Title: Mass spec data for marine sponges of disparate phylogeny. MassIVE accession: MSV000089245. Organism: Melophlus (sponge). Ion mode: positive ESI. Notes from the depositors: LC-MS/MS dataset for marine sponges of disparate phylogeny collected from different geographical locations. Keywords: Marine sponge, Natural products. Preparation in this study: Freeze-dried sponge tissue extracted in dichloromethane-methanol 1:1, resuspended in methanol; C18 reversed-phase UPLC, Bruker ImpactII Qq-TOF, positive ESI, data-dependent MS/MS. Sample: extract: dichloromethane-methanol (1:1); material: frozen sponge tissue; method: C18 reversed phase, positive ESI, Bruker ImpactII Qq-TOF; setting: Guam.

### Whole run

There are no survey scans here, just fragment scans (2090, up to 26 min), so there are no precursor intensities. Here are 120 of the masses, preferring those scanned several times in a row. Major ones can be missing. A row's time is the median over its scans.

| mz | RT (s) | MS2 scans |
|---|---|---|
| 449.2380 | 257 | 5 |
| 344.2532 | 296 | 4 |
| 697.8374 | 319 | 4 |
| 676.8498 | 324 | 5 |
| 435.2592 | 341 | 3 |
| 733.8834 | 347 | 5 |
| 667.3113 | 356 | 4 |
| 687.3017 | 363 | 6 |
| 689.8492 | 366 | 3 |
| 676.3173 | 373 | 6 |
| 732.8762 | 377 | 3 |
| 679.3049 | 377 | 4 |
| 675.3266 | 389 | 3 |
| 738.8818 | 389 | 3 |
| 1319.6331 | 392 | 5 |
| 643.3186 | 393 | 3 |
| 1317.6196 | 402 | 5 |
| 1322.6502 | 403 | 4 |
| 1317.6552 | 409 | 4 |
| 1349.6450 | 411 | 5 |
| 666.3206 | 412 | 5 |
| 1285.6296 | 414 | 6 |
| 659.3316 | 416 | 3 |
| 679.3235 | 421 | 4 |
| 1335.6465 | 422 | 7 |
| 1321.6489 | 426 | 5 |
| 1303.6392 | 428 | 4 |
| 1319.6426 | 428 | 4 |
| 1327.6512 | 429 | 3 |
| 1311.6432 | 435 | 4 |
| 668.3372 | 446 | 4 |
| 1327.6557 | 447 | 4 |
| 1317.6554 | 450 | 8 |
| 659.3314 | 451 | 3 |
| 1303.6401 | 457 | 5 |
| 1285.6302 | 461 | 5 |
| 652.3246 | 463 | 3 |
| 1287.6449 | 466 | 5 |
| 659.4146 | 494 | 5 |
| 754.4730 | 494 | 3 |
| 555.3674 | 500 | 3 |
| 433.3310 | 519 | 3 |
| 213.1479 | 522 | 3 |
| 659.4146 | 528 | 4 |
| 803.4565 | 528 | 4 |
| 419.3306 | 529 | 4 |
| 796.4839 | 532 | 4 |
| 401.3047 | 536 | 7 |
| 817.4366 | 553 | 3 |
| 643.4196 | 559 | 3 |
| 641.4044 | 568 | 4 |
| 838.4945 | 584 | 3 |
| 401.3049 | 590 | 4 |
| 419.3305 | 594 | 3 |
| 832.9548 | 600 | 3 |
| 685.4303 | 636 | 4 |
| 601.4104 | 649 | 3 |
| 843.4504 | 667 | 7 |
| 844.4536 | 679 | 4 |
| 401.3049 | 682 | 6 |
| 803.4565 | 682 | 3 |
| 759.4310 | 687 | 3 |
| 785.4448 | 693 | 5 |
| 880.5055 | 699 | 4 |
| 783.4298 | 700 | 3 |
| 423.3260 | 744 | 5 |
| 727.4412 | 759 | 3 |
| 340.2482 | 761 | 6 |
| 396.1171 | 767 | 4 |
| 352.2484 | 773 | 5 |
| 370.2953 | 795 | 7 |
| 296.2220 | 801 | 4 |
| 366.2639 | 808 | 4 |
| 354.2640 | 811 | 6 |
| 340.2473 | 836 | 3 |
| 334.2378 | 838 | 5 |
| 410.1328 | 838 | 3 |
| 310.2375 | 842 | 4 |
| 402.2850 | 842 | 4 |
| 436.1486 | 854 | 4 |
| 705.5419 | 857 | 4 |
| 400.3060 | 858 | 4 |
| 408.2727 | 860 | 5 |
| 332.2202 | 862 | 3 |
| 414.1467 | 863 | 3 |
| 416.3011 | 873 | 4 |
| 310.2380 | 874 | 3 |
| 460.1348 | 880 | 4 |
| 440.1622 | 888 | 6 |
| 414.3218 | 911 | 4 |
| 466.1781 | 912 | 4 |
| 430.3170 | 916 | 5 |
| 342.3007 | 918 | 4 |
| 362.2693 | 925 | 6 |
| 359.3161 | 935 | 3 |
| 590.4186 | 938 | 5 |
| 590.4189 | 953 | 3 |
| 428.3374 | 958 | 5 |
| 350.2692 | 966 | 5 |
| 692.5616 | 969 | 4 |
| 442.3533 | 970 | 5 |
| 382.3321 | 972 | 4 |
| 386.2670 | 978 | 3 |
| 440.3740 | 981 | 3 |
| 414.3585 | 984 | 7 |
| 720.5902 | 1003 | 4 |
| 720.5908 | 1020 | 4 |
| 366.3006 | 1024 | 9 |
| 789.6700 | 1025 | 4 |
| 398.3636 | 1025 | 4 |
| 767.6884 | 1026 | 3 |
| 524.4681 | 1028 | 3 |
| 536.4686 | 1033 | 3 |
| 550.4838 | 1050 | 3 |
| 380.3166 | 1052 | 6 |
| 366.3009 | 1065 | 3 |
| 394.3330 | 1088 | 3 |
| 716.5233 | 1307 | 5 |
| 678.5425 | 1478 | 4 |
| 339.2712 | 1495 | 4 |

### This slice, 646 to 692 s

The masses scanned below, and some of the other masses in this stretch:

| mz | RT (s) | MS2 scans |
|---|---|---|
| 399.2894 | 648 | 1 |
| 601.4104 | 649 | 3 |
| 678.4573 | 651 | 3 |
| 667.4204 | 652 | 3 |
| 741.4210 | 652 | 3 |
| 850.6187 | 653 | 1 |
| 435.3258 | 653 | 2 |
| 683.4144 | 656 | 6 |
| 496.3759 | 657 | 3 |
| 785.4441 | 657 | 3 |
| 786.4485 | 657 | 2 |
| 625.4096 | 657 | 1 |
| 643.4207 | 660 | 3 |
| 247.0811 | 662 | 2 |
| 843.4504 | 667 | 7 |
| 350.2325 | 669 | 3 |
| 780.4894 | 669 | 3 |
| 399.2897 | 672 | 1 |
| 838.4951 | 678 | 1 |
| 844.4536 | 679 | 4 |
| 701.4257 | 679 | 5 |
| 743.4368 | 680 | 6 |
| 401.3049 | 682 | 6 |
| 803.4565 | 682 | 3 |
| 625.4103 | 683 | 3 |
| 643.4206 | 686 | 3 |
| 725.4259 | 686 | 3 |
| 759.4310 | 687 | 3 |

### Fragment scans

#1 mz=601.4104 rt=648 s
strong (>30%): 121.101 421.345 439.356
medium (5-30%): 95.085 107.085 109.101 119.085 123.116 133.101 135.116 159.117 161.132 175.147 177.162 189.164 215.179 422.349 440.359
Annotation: Ion formula C36H57O7+; adduct and structure open.
Peak formulas, by exact mass: 439.356 = C30H47O2+ | 421.345 = C30H45O+ | 215.179 = C16H23+ | 189.164 = C14H21+ | 177.162 = C13H21+ | 175.147 = C13H19+ | 161.132 = C12H17+ | 159.117 = C12H15+ | 135.116 = C10H15+ | 133.101 = C10H13+ | 123.116 = C9H15+ | 121.101 = C9H13+ | 119.085 = C9H11+ | 109.101 = C8H13+ | 107.085 = C8H11+ | 95.085 = C7H11+

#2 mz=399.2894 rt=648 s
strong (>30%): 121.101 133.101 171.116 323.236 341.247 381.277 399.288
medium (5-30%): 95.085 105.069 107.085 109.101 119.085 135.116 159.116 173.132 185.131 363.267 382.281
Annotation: Ion formula C26H39O3+; adduct and structure open.
Peak formulas, by exact mass: 399.288 = C26H39O3+ precursor | 381.277 = C26H37O2+ loss of H2O | 363.267 = C26H35O+ loss of 2 H2O | 341.247 = C23H33O2+ loss of C3H6O | 323.236 = C23H31O+ loss of C3H8O2 | 185.131 = C14H17+ | 173.132 = C13H17+ | 171.116 = C13H15+ | 159.116 = C12H15+ | 135.116 = C10H15+ | 133.101 = C10H13+ | 121.101 = C9H13+ | 119.085 = C9H11+ | 109.101 = C8H13+ | 107.085 = C8H11+ | 105.069 = C8H9+ | 95.085 = C7H11+

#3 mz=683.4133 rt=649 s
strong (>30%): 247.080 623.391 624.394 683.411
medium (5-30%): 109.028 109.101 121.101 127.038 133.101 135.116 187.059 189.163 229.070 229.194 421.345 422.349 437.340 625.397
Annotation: Likely formula C38H60O9 ([M+Na]+, ion C38H60NaO9+).
Peak formulas, by exact mass: 683.411 = C38H60NaO9+ precursor | 623.391 = C36H56NaO7+ loss of C2H4O2 | 189.163 = C14H21+ | 135.116 = C10H15+ | 133.101 = C10H13+ | 127.038 = C6H7O3+ | 121.101 = C9H13+ | 109.101 = C8H13+ | 109.028 = C6H5O2+

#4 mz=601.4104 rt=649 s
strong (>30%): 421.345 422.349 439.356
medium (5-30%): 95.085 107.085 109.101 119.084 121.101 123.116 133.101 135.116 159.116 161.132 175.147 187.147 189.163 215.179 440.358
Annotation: Ion formula C36H57O7+; adduct and structure open.
Peak formulas, by exact mass: 439.356 = C30H47O2+ | 421.345 = C30H45O+ | 215.179 = C16H23+ | 189.163 = C14H21+ | 187.147 = C14H19+ | 175.147 = C13H19+ | 161.132 = C12H17+ | 159.116 = C12H15+ | 135.116 = C10H15+ | 133.101 = C10H13+ | 123.116 = C9H15+ | 121.101 = C9H13+ | 119.084 = C9H11+ | 109.101 = C8H13+ | 107.085 = C8H11+ | 95.085 = C7H11+

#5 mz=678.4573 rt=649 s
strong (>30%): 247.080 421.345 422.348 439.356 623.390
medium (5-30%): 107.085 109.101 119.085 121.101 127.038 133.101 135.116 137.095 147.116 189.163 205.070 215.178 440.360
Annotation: Likely formula C38H60O9 ([M+NH4]+, ion C38H64NO9+).
Peak formulas, by exact mass: 439.356 = C30H47O2+ | 421.345 = C30H45O+ | 247.080 = C10H15O7+ | 215.178 = C16H23+ | 205.070 = C8H13O6+ | 189.163 = C14H21+ | 147.116 = C11H15+ | 137.095 = C9H13O+ | 135.116 = C10H15+ | 133.101 = C10H13+ | 127.038 = C6H7O3+ | 121.101 = C9H13+ | 119.085 = C9H11+ | 109.101 = C8H13+ | 107.085 = C8H11+

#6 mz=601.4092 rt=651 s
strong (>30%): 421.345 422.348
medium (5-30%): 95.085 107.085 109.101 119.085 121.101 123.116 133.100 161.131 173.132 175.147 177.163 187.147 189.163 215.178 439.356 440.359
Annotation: Ion formula C36H57O7+; adduct and structure open.
Peak formulas, by exact mass: 439.356 = C30H47O2+ | 421.345 = C30H45O+ | 215.178 = C16H23+ | 189.163 = C14H21+ | 187.147 = C14H19+ | 177.163 = C13H21+ | 175.147 = C13H19+ | 173.132 = C13H17+ | 161.131 = C12H17+ | 133.100 = C10H13+ | 123.116 = C9H15+ | 121.101 = C9H13+ | 119.085 = C9H11+ | 109.101 = C8H13+ | 107.085 = C8H11+ | 95.085 = C7H11+

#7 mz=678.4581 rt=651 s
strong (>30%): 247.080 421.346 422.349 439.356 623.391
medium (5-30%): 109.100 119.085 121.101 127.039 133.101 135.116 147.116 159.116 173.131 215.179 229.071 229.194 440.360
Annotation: Likely formula C38H60O9 ([M+NH4]+, ion C38H64NO9+).
Peak formulas, by exact mass: 439.356 = C30H47O2+ | 421.346 = C30H45O+ | 247.080 = C10H15O7+ | 229.194 = C17H25+ | 229.071 = C10H13O6+ | 215.179 = C16H23+ | 173.131 = C13H17+ | 159.116 = C12H15+ | 147.116 = C11H15+ | 135.116 = C10H15+ | 133.101 = C10H13+ | 127.039 = C6H7O3+ | 121.101 = C9H13+ | 119.085 = C9H11+ | 109.100 = C8H13+

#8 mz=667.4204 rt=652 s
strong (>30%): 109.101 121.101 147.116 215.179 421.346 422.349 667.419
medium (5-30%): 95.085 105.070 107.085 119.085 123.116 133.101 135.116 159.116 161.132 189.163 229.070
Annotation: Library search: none. Candidate ion formulas, none certain: C40H59O8+, score 0.15.

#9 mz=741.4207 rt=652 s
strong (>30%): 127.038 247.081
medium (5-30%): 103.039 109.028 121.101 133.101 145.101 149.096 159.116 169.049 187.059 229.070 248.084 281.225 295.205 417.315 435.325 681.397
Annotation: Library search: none. Candidate ion formulas, none certain: C42H61O11+, score 0.15. Losses from the precursor: C12H20O10 to 417.315. By mass alone: 103.039 C4H7O3+.

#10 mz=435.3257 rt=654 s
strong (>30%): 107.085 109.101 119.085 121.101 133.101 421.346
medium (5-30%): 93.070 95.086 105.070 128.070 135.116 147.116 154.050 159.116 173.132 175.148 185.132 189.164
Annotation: Best ion formula, uncertain: C30H43O2+.
Peak formulas, by exact mass: 189.164 = C14H21+ | 185.132 = C14H17+ | 175.148 = C13H19+ | 173.132 = C13H17+ | 159.116 = C12H15+ | 147.116 = C11H15+ | 135.116 = C10H15+ | 133.101 = C10H13+ | 121.101 = C9H13+ | 119.085 = C9H11+ | 109.101 = C8H13+ | 107.085 = C8H11+ | 105.070 = C8H9+ | 95.086 = C7H11+ | 93.070 = C7H9+

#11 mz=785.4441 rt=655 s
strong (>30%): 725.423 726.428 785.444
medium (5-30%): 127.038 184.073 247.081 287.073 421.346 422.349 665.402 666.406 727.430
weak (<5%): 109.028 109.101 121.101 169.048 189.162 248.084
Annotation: Likely formula C42H66O12 ([M+Na]+, ion C42H66NaO12+).
Peak formulas, by exact mass: 785.444 = C42H66NaO12+ precursor | 725.423 = C40H62NaO10+ loss of C2H4O2 | 127.038 = C6H7O3+ | 121.101 = C9H13+

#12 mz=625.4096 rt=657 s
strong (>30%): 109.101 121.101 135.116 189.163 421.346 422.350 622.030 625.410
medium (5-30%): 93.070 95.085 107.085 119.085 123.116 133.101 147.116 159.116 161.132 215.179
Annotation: Best ion formula, uncertain: C38H57O7+.
Peak formulas, by exact mass: 625.410 = C38H57O7+ precursor | 421.346 = C30H45O+ | 215.179 = C16H23+ | 189.163 = C14H21+ | 161.132 = C12H17+ | 159.116 = C12H15+ | 147.116 = C11H15+ | 135.116 = C10H15+ | 133.101 = C10H13+ | 123.116 = C9H15+ | 121.101 = C9H13+ | 119.085 = C9H11+ | 109.101 = C8H13+ | 107.085 = C8H11+ | 95.085 = C7H11+ | 93.070 = C7H9+

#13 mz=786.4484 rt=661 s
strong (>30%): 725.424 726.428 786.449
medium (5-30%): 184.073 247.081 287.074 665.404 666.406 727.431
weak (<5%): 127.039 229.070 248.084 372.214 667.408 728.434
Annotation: Likely formula C42H66O12 ([M+Na]+, ion C42H66NaO12+). What was isolated is the M+1 isotope of that ion.

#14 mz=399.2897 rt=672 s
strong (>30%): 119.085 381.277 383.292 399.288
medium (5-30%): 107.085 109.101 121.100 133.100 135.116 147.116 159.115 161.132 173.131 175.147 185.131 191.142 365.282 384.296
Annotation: Ion formula C26H39O3+; adduct and structure open.
Peak formulas, by exact mass: 399.288 = C26H39O3+ precursor | 381.277 = C26H37O2+ loss of H2O | 191.142 = C13H19O+ | 185.131 = C14H17+ | 175.147 = C13H19+ | 173.131 = C13H17+ | 161.132 = C12H17+ | 159.115 = C12H15+ | 147.116 = C11H15+ | 135.116 = C10H15+ | 133.100 = C10H13+ | 121.100 = C9H13+ | 119.085 = C9H11+ | 109.101 = C8H13+ | 107.085 = C8H11+

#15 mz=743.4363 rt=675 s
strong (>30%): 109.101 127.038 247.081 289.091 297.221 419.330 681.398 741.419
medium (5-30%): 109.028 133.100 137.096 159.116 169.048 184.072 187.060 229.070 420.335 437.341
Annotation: Ion formula C42H63O11+; adduct and structure open.
Peak formulas, by exact mass: 681.398 = C40H57O9+ loss of C2H6O2 | 437.341 = C30H45O2+ | 419.330 = C30H43O+ | 297.221 = C21H29O+ | 289.091 = C12H17O8+ | 247.081 = C10H15O7+ | 229.070 = C10H13O6+ | 187.060 = C8H11O5+ | 169.048 = C8H9O4+ | 159.116 = C12H15+ | 137.096 = C9H13O+ | 133.100 = C10H13+ | 127.038 = C6H7O3+ | 109.101 = C8H13+ | 109.028 = C6H5O2+

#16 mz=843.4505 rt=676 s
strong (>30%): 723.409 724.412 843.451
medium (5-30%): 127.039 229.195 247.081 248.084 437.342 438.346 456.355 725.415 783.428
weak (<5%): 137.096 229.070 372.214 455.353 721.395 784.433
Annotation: Likely formula C44H68O14 ([M+Na]+, ion C44H68NaO14+).
Peak formulas, by exact mass: 843.451 = C44H68NaO14+ precursor | 783.428 = C42H64NaO12+ loss of C2H4O2 | 247.081 = C10H15O7+ | 229.195 = C17H25+ | 127.039 = C6H7O3+

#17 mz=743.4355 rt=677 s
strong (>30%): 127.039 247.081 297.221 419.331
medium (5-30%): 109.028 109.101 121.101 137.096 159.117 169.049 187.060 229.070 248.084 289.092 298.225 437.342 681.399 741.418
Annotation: Ion formula C42H63O11+; adduct and structure open.
Peak formulas, by exact mass: 681.399 = C40H57O9+ loss of C2H6O2 | 437.342 = C30H45O2+ | 419.331 = C30H43O+ | 297.221 = C21H29O+ | 289.092 = C12H17O8+ | 247.081 = C10H15O7+ | 229.070 = C10H13O6+ | 187.060 = C8H11O5+ | 169.049 = C8H9O4+ | 159.117 = C12H15+ | 137.096 = C9H13O+ | 127.039 = C6H7O3+ | 121.101 = C9H13+ | 109.101 = C8H13+ | 109.028 = C6H5O2+

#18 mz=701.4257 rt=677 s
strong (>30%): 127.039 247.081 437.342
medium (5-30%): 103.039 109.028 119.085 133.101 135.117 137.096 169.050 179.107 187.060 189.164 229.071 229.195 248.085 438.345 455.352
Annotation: Likely formula C40H60O10 ([M+H]+, ion C40H61O10+).
Peak formulas, by exact mass: 455.352 = C30H47O3+ | 437.342 = C30H45O2+ | 247.081 = C10H15O7+ | 229.195 = C17H25+ | 229.071 = C10H13O6+ | 189.164 = C14H21+ | 187.060 = C8H11O5+ | 179.107 = C11H15O2+ | 169.050 = C8H9O4+ | 137.096 = C9H13O+ | 135.117 = C10H15+ | 133.101 = C10H13+ | 127.039 = C6H7O3+ | 119.085 = C9H11+ | 109.028 = C6H5O2+ | 103.039 = C4H7O3+

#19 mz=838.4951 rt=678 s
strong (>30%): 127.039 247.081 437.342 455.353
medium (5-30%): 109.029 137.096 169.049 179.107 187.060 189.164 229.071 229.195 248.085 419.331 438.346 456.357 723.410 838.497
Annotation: Likely formula C44H68O14 ([M+NH4]+, ion C44H72NO14+). Likely class: Prenol lipids.
Peak formulas, by exact mass: 838.497 = C44H72NO14+ precursor | 723.410 = C42H59O10+ | 455.353 = C30H47O3+ | 419.331 = C30H43O+ | 247.081 = C10H15O7+ | 229.195 = C17H25+ | 229.071 = C10H13O6+ | 189.164 = C14H21+ | 187.060 = C8H11O5+ | 179.107 = C11H15O2+ | 169.049 = C8H9O4+ | 137.096 = C9H13O+ | 127.039 = C6H7O3+ | 109.029 = C6H5O2+

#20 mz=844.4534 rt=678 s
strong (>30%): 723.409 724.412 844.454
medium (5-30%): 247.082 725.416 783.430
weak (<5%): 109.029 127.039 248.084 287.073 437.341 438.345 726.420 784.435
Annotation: Likely formula C44H68O14 ([M+Na]+, ion C44H68NaO14+). Likely class: Prenol lipids. What was isolated is the M+1 isotope of that ion.

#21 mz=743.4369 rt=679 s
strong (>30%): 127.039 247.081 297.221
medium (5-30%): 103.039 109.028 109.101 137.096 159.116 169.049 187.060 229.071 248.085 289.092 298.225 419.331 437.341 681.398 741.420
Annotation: Ion formula C42H63O11+; adduct and structure open.
Peak formulas, by exact mass: 681.398 = C40H57O9+ loss of C2H6O2 | 437.341 = C30H45O2+ | 419.331 = C30H43O+ | 297.221 = C21H29O+ | 289.092 = C12H17O8+ | 247.081 = C10H15O7+ | 229.071 = C10H13O6+ | 187.060 = C8H11O5+ | 169.049 = C8H9O4+ | 159.116 = C12H15+ | 137.096 = C9H13O+ | 127.039 = C6H7O3+ | 109.101 = C8H13+ | 109.028 = C6H5O2+ | 103.039 = C4H7O3+

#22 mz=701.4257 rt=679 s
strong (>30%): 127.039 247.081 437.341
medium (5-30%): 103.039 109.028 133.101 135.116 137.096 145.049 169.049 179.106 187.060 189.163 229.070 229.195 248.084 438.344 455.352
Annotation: Likely formula C40H60O10 ([M+H]+, ion C40H61O10+).
Peak formulas, by exact mass: 455.352 = C30H47O3+ | 437.341 = C30H45O2+ | 247.081 = C10H15O7+ | 229.195 = C17H25+ | 229.070 = C10H13O6+ | 189.163 = C14H21+ | 187.060 = C8H11O5+ | 179.106 = C11H15O2+ | 169.049 = C8H9O4+ | 145.049 = C6H9O4+ | 137.096 = C9H13O+ | 135.116 = C10H15+ | 133.101 = C10H13+ | 127.039 = C6H7O3+ | 109.028 = C6H5O2+ | 103.039 = C4H7O3+

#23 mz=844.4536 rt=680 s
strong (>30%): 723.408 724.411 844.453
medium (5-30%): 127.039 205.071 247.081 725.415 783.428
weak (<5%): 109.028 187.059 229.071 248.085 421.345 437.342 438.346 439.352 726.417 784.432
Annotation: Likely formula C44H68O14 ([M+Na]+, ion C44H68NaO14+). What was isolated is the M+1 isotope of that ion.

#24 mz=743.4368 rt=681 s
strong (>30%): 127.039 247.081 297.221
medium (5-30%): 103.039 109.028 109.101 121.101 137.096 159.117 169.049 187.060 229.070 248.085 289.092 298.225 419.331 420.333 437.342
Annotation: Ion formula C42H63O11+; adduct and structure open.
Peak formulas, by exact mass: 437.342 = C30H45O2+ | 419.331 = C30H43O+ | 297.221 = C21H29O+ | 289.092 = C12H17O8+ | 247.081 = C10H15O7+ | 229.070 = C10H13O6+ | 187.060 = C8H11O5+ | 169.049 = C8H9O4+ | 159.117 = C12H15+ | 137.096 = C9H13O+ | 127.039 = C6H7O3+ | 121.101 = C9H13+ | 109.101 = C8H13+ | 109.028 = C6H5O2+ | 103.039 = C4H7O3+

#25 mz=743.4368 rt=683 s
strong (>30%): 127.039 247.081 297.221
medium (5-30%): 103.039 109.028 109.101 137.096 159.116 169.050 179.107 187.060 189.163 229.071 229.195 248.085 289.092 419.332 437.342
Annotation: Ion formula C42H63O11+; adduct and structure open.
Peak formulas, by exact mass: 419.332 = C30H43O+ | 297.221 = C21H29O+ | 289.092 = C12H17O8+ | 247.081 = C10H15O7+ | 229.195 = C17H25+ | 229.071 = C10H13O6+ | 189.163 = C14H21+ | 187.060 = C8H11O5+ | 179.107 = C11H15O2+ | 169.050 = C8H9O4+ | 159.116 = C12H15+ | 137.096 = C9H13O+ | 127.039 = C6H7O3+ | 109.101 = C8H13+ | 109.028 = C6H5O2+ | 103.039 = C4H7O3+

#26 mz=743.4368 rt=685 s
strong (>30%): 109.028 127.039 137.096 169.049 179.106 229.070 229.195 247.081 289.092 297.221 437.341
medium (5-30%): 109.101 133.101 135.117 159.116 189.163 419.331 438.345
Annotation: Ion formula C42H63O11+; adduct and structure open.
Peak formulas, by exact mass: 437.341 = C30H45O2+ | 419.331 = C30H43O+ | 297.221 = C21H29O+ | 289.092 = C12H17O8+ | 247.081 = C10H15O7+ | 229.195 = C17H25+ | 229.070 = C10H13O6+ | 189.163 = C14H21+ | 179.106 = C11H15O2+ | 169.049 = C8H9O4+ | 159.116 = C12H15+ | 137.096 = C9H13O+ | 135.117 = C10H15+ | 133.101 = C10H13+ | 127.039 = C6H7O3+ | 109.101 = C8H13+ | 109.028 = C6H5O2+

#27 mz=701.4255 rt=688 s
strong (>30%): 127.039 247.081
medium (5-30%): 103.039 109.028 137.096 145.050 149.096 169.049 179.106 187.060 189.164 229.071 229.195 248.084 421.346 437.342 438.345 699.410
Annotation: Likely formula C40H60O10 ([M+H]+, ion C40H61O10+).
Peak formulas, by exact mass: 437.342 = C30H45O2+ | 421.346 = C30H45O+ | 247.081 = C10H15O7+ | 229.195 = C17H25+ | 229.071 = C10H13O6+ | 189.164 = C14H21+ | 187.060 = C8H11O5+ | 179.106 = C11H15O2+ | 169.049 = C8H9O4+ | 149.096 = C10H13O+ | 145.050 = C6H9O4+ | 137.096 = C9H13O+ | 127.039 = C6H7O3+ | 109.028 = C6H5O2+ | 103.039 = C4H7O3+

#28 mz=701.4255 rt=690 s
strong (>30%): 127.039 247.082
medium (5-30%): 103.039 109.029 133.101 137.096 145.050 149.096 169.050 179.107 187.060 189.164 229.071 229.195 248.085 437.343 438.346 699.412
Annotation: Likely formula C40H60O10 ([M+H]+, ion C40H61O10+).
Peak formulas, by exact mass: 247.082 = C10H15O7+ | 229.195 = C17H25+ | 229.071 = C10H13O6+ | 189.164 = C14H21+ | 187.060 = C8H11O5+ | 179.107 = C11H15O2+ | 169.050 = C8H9O4+ | 149.096 = C10H13O+ | 145.050 = C6H9O4+ | 137.096 = C9H13O+ | 133.101 = C10H13+ | 127.039 = C6H7O3+ | 109.029 = C6H5O2+ | 103.039 = C4H7O3+

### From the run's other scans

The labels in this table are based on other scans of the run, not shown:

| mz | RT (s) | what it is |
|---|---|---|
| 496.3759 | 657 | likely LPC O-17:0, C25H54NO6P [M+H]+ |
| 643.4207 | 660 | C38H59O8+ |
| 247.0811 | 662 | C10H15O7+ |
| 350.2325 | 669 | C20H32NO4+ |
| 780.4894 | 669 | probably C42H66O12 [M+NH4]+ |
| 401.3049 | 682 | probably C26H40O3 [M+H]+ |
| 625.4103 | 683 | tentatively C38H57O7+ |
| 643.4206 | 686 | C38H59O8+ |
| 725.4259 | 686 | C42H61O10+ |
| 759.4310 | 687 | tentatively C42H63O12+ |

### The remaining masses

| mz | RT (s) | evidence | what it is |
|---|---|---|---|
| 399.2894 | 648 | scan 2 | C26H39O3+ |
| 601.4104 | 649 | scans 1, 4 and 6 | C36H57O7+ |
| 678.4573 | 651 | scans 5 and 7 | probably C38H60O9 [M+NH4]+ |
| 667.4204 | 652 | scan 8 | unlabelled |
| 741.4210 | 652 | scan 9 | unlabelled |
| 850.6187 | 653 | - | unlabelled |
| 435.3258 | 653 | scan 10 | tentatively C30H43O2+ |
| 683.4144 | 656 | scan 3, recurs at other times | probably C38H60O9 [M+Na]+ (perhaps background, or a peak's tail) |
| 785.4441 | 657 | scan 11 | probably C42H66O12 [M+Na]+ |
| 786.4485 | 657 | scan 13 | perhaps an isotope peak of C42H66NaO12+ |
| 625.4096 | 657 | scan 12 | tentatively C38H57O7+ |
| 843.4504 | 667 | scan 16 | probably C44H68O14 [M+Na]+ |
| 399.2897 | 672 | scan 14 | C26H39O3+ |
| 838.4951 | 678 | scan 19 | probably C44H68O14 [M+NH4]+ |
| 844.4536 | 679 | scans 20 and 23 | perhaps an isotope peak of C44H68NaO14+ |
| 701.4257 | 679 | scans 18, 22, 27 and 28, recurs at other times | probably C40H60O10 [M+H]+ (perhaps background, or a peak's tail) |
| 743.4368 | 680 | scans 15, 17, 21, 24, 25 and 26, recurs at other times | C42H63O11+ (perhaps background, or a peak's tail) |
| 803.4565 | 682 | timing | probably [M+H-H2O]+ of the molecule that gives 838.4951 (C44H68O14) |

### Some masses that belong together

- At 678 s, 2 masses probably come from one molecule, C44H68O14: 838.4951 [M+NH4]+ and 803.4565 [M+H-H2O]+.